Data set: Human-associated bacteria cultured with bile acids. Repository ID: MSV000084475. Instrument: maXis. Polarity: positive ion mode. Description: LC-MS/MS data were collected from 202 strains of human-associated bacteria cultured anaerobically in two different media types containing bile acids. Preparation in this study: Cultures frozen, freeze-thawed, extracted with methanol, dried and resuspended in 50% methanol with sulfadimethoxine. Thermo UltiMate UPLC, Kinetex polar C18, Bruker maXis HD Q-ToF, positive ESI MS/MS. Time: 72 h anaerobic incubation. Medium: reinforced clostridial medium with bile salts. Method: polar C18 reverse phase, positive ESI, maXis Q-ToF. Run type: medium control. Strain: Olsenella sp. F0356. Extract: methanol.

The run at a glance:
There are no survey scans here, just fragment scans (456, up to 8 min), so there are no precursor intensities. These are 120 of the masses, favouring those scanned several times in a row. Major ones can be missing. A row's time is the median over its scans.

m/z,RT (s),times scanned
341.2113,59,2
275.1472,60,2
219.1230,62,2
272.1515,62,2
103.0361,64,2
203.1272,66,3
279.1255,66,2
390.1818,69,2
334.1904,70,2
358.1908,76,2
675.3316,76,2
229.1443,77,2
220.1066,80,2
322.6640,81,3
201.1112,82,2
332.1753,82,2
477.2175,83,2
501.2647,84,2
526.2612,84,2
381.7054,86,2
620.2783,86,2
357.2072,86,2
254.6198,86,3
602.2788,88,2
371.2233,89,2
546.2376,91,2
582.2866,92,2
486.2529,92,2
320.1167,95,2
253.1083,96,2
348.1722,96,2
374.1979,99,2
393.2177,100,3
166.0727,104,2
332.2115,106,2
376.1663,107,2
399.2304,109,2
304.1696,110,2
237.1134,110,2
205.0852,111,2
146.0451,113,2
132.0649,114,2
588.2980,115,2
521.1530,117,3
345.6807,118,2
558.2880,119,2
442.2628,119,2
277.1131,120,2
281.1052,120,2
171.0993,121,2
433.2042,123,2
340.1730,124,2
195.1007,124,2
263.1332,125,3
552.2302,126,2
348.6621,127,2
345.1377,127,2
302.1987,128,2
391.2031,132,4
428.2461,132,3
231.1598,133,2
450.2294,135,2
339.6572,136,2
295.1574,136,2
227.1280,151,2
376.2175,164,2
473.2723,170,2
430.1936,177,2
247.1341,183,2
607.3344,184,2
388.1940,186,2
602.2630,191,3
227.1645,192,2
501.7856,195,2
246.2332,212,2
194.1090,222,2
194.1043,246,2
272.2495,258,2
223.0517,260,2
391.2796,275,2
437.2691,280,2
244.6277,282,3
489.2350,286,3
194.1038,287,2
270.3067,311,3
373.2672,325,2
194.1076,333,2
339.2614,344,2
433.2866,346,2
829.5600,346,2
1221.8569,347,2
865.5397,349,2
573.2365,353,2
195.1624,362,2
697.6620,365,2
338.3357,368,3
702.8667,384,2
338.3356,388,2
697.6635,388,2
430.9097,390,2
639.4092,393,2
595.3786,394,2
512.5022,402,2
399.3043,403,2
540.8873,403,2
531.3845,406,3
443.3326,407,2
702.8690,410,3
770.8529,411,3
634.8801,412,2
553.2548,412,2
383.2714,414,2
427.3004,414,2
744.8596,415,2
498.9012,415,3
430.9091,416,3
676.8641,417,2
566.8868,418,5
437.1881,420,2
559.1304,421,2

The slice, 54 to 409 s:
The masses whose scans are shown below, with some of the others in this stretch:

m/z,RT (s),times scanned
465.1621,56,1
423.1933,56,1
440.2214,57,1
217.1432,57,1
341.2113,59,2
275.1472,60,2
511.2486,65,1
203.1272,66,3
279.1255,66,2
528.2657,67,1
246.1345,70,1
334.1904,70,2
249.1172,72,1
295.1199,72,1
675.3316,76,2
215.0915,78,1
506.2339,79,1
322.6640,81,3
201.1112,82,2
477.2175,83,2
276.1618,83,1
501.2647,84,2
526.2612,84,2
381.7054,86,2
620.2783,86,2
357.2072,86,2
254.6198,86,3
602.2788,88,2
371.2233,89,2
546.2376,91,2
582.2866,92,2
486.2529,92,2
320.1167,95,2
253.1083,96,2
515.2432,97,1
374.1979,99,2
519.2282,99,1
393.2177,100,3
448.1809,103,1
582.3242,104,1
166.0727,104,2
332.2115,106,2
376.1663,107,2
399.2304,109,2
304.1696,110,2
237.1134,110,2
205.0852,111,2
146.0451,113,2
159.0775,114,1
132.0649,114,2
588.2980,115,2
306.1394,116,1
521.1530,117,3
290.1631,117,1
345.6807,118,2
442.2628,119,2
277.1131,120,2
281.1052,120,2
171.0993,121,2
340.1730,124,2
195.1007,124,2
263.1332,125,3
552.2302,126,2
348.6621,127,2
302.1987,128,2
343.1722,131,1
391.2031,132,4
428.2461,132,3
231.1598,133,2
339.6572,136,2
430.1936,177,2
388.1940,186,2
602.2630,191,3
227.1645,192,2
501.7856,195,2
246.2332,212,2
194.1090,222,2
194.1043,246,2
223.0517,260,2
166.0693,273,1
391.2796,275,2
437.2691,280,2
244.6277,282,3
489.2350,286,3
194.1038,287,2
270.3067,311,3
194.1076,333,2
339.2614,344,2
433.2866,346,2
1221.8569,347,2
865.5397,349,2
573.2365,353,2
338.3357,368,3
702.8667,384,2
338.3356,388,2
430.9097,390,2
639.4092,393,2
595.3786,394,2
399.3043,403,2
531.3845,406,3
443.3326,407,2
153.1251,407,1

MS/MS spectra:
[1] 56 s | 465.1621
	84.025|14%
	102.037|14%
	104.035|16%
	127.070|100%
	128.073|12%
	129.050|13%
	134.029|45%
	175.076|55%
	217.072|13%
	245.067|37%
Best ion formula, uncertain: C17H29N4O9S+. A better scan would help confirm this.

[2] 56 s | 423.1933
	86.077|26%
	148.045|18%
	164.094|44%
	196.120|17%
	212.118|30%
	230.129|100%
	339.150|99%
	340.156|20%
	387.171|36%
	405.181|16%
Losses from the precursor: 2 H2O to 387.171. No confident formula. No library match.

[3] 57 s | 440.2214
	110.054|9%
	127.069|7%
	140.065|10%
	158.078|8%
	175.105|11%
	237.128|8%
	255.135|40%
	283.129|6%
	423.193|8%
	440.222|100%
Losses from the precursor: NH3 to 423.193. No confident formula. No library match.

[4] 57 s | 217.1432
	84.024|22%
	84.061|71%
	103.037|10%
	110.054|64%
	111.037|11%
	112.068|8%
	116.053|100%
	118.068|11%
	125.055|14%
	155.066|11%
Best ion formula, uncertain: C11H21O4+. The call may need more than this one scan. Some main peaks are unassigned, so the spectrum may be mixed.

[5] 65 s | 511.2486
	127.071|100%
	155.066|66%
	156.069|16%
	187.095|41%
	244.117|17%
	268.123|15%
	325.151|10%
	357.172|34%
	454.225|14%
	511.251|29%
Best ion formula, uncertain: C22H35N6O8+. A better scan would help confirm this.
Candidates for C22H34N6O8 [M+H]+, with the chance of each:
- CC(NC(=O)C1CCCN1C(=O)CNC(=O)C1CC(O)CN1C(=O)C1CCCN1C(=O)CN)C(=O)O: 19%
- something else: 81%

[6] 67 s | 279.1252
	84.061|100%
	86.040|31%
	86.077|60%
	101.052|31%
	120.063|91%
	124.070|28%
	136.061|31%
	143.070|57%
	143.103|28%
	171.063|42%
No confident formula. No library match.

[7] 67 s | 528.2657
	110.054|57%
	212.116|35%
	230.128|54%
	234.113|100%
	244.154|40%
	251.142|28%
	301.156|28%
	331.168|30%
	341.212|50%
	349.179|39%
Likely formula C23H37N5O9 ([M+H]+, ion C23H38N5O9+). A better scan would help confirm this.
Candidates for C23H37N5O9 [M+H]+, with the chance of each:
- CC(C)CC(NCC(=O)C(O)C(O)C(O)CO)C(=O)NC(Cc1cnc[nH]1)C(=O)N1CCCC1C(=O)O (in silico): 12%
- something else: 88%

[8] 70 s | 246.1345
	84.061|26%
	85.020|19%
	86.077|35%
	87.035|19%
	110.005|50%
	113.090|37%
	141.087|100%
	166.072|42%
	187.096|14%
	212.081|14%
Best ion formula, uncertain: C11H20NO5+. A better scan would help confirm this. Some main peaks are unassigned, so the spectrum may be mixed.

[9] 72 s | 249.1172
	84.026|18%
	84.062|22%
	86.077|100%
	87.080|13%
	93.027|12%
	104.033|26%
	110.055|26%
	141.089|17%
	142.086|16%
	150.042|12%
By mass alone: 104.033 C3H6NO3+. No confident formula. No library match.

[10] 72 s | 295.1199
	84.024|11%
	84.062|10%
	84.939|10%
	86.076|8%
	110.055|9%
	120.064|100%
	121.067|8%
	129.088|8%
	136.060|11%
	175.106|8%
Formula candidates: C16H15N4O2+ 0.20. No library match.

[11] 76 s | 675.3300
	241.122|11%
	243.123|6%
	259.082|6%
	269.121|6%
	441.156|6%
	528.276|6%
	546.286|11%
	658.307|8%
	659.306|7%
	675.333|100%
Losses from the precursor: C5H7NO3 to 546.286. Likely formula C27H46N8O12 ([M+H]+, ion C27H47N8O12+). A better scan would help confirm this.
Candidates for C27H46N8O12 [M+H]+, with the chance of each:
- CC(C)CC(NC(=O)C(CCC(=O)O)NC(=O)C(N)CCCN=C(N)N)C(=O)NC(CCC(=O)O)C(=O)NC(CCC(=O)O)C(=O)O: 12%
- CCC(C)C(NC(=O)C(CCC(=O)O)NC(=O)C(N)CCCNC(=N)N)C(=O)NC(CCC(=O)O)C(=O)NC(CCC(=O)O)C(=O)O (in silico): 3%
- something else: 85%

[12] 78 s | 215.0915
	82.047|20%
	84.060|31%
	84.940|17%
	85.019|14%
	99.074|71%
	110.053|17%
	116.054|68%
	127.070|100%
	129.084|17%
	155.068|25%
Best ion formula, uncertain: C10H15O5+. The call may need more than this one scan. Some main peaks are unassigned, so the spectrum may be mixed.

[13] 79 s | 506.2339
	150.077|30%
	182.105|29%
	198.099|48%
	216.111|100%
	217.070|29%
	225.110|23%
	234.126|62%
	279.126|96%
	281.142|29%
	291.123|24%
Best ion formula, uncertain: C21H36N3O11+. A better scan would help confirm this.

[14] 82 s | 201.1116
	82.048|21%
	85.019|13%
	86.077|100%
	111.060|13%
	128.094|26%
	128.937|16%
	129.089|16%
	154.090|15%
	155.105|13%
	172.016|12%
Losses from the precursor: CH2O2 to 155.105. No confident formula. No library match.

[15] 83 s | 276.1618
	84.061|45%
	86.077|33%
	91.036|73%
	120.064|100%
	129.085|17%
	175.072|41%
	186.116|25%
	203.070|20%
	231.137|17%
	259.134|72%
Losses from the precursor: NH3 to 259.134. No confident formula. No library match.

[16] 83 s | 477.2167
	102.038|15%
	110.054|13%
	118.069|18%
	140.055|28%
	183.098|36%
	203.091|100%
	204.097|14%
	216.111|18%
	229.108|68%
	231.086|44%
Best ion formula, uncertain: C19H33N4O10+. A better scan would help confirm this.

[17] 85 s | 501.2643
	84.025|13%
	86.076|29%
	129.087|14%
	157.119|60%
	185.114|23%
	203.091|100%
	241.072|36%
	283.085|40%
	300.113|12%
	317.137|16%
Best ion formula, uncertain: C21H37N6O8+. A better scan would help confirm this.

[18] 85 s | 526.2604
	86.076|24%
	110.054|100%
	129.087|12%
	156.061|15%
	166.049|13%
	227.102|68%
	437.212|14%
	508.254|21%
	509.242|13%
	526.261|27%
The ion is C22H36N7O8+. A better scan would help confirm this.

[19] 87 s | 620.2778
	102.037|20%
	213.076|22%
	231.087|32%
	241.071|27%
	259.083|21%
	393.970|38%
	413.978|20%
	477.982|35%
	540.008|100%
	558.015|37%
The ion is C25H42N5O13+. A better scan would help confirm this. Some main peaks are unassigned, so the spectrum may be mixed.

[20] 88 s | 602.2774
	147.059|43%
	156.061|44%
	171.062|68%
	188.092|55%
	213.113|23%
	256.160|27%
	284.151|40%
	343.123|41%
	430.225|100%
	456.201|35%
Likely formula C24H39N7O11 ([M+H]+, ion C24H40N7O11+). A better scan would help confirm this.

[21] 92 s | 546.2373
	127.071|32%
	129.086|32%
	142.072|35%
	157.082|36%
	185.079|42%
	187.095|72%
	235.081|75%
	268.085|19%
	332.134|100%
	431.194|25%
Best ion formula, uncertain: C22H36N5O11+. A better scan would help confirm this.

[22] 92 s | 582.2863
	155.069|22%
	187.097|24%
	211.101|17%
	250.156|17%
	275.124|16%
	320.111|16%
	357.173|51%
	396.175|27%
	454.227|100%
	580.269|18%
Best ion formula, uncertain: C25H40N7O9+. A better scan would help confirm this.
Candidates for C25H39N7O9 [M+H]+, with the chance of each:
- CC(N)C(=O)NCC(=O)N1CCCC1C(=O)N1CC(O)CC1C(=O)NCC(=O)N1CCCC1C(=O)NC(C)C(=O)O (in silico): 10%
- something else: 90%

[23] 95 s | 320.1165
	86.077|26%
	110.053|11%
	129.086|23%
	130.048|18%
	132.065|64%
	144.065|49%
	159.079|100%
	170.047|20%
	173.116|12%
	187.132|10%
By mass alone: 144.065 C6H10NO3+, 132.065 C5H10NO3+. No confident formula. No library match.

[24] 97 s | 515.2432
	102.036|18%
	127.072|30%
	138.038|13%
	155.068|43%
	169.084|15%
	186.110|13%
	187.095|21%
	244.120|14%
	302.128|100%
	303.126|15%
Best ion formula, uncertain: C21H35N6O9+. A better scan would help confirm this.

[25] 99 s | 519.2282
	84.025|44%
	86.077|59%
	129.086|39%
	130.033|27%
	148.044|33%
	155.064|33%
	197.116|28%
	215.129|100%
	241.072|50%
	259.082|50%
Likely formula C21H34N4O11 ([M+H]+, ion C21H35N4O11+). A better scan would help confirm this.
Candidates for C21H34N4O11 [M+H]+, with the chance of each:
- CC(C)CC(NC(=O)C(N)CCC(=O)O)C(=O)NC(CCC(=O)O)C(=O)NC(CCC(=O)O)C(=O)O (in silico): 11%
- something else: 89%

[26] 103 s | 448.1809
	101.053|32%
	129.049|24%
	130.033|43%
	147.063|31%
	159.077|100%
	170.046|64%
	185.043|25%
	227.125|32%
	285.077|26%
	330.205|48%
Best ion formula, uncertain: C20H26N5O7+. A better scan would help confirm this.
Candidates for C20H25N5O7 [M+H]+, with the chance of each:
- NC(=O)CCC(NC(=O)C(CC(=O)O)NC(=O)C(N)Cc1c[nH]c2ccccc12)C(=O)O: 13%
- NC(=O)CC(NC(=O)C(CCC(=O)O)NC(=O)C(N)Cc1c[nH]c2ccccc12)C(=O)O: 10%
- something else: 77%

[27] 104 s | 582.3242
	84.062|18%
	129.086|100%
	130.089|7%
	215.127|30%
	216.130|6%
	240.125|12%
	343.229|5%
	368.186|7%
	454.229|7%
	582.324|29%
The ion is C26H44N7O8+. A better scan would help confirm this.

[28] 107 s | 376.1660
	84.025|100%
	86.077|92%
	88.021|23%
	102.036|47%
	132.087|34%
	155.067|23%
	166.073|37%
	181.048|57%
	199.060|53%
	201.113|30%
Best ion formula, uncertain: C19H23FN3O4+. A better scan would help confirm this.

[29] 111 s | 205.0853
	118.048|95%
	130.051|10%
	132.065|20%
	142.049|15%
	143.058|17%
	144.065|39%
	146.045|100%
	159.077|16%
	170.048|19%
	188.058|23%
Losses from the precursor: NH3 to 188.058, H2O + NH3 to 170.048. No confident formula. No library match.

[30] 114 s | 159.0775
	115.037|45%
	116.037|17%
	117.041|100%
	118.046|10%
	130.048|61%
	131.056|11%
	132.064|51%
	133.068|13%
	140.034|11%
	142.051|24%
Losses from the precursor: NH3 to 142.051. No confident formula. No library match.

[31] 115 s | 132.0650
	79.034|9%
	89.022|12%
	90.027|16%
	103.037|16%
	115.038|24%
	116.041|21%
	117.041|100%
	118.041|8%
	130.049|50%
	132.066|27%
Losses from the precursor: NH3 to 115.038. By mass alone: 130.049 C5H8NO3+, 115.038 C5H7O3+. No confident formula. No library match.

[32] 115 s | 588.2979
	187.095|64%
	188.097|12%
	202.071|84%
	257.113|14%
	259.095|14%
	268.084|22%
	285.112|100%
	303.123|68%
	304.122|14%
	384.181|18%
Best ion formula, uncertain: C24H42N7O10+. A better scan would help confirm this.

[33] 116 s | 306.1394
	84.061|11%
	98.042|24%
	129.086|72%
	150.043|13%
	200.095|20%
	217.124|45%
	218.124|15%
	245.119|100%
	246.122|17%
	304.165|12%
No confident formula. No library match.

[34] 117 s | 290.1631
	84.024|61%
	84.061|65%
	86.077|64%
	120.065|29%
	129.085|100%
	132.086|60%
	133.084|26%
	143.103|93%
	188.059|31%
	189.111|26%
No confident formula. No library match.

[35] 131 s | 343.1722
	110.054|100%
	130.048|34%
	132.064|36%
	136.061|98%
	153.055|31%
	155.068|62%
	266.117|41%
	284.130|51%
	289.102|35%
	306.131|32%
No confident formula. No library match.

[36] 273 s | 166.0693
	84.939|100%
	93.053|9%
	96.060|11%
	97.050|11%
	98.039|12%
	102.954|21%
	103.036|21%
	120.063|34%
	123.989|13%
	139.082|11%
Losses from the precursor: CH2O2 to 120.063. By mass alone: 97.050 C3H5N4+. No confident formula. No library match.

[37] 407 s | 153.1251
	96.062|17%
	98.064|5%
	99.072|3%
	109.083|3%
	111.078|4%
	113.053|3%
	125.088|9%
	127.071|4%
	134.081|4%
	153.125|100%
Losses from the precursor: C3H6 to 111.078. No confident formula. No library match.

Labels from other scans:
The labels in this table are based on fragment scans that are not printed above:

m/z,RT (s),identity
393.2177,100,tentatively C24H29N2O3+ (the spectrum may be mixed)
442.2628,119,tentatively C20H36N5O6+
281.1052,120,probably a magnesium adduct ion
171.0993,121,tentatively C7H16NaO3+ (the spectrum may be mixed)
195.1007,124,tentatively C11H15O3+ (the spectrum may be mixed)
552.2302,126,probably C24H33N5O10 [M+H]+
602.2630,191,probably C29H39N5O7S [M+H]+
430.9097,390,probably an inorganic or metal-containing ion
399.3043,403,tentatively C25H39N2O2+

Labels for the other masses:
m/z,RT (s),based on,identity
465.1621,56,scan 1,tentatively C17H29N4O9S+
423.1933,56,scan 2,unassigned
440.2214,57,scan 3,unassigned
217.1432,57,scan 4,tentatively C11H21O4+ (the spectrum may be mixed)
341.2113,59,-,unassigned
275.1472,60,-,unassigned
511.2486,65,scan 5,tentatively C22H35N6O8+
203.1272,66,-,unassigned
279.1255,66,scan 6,unassigned
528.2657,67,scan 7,probably C23H37N5O9 [M+H]+
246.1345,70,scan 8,tentatively C11H20NO5+ (the spectrum may be mixed)
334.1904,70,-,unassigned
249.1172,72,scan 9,unassigned
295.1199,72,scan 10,unassigned
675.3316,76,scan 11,probably C27H46N8O12 [M+H]+
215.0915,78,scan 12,tentatively C10H15O5+ (the spectrum may be mixed)
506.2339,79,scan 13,tentatively C21H36N3O11+
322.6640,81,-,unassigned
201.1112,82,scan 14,unassigned
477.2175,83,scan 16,tentatively C19H33N4O10+
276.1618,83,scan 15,unassigned
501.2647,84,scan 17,tentatively C21H37N6O8+
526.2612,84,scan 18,probably C22H36N7O8+
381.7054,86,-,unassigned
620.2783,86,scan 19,probably C25H42N5O13+ (the spectrum may be mixed)
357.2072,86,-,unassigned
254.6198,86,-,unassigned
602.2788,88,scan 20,probably C24H39N7O11 [M+H]+
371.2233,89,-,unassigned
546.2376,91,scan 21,tentatively C22H36N5O11+
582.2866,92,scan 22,tentatively C25H40N7O9+
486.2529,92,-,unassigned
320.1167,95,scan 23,unassigned
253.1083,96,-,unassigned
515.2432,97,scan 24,tentatively C21H35N6O9+
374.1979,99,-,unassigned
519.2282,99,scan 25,probably C21H34N4O11 [M+H]+
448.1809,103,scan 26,tentatively C20H26N5O7+
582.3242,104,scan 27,probably C26H44N7O8+
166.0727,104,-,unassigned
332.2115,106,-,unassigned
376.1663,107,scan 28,tentatively C19H23FN3O4+
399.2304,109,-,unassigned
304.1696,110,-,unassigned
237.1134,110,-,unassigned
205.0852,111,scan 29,unassigned
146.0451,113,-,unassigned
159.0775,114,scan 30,unassigned
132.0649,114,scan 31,unassigned
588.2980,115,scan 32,tentatively C24H42N7O10+
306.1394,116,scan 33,unassigned
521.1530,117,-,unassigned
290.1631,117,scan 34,unassigned
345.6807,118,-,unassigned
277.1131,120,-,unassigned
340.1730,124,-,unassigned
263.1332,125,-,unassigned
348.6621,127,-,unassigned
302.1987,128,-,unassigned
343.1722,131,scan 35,unassigned
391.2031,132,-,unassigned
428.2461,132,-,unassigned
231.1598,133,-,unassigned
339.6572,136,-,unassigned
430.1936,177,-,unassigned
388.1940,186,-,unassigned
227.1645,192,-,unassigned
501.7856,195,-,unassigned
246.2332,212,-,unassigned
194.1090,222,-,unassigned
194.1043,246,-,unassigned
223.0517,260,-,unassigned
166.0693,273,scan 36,unassigned
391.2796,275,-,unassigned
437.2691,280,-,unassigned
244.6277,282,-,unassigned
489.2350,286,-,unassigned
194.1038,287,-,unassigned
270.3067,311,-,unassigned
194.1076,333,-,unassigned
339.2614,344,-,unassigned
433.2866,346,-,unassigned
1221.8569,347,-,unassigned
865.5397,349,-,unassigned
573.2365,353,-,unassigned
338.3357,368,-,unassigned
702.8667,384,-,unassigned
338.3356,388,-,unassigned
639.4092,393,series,"probably an ethoxylated polymer, one of a series 44.026 Da apart in neutral mass"
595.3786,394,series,"probably an ethoxylated polymer, one of a series 44.026 Da apart in neutral mass"
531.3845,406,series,"probably an ethoxylated polymer, one of a series 44.026 Da apart in neutral mass"
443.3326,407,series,"probably an ethoxylated polymer, one of a series 44.026 Da apart in neutral mass"
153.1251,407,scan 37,unassigned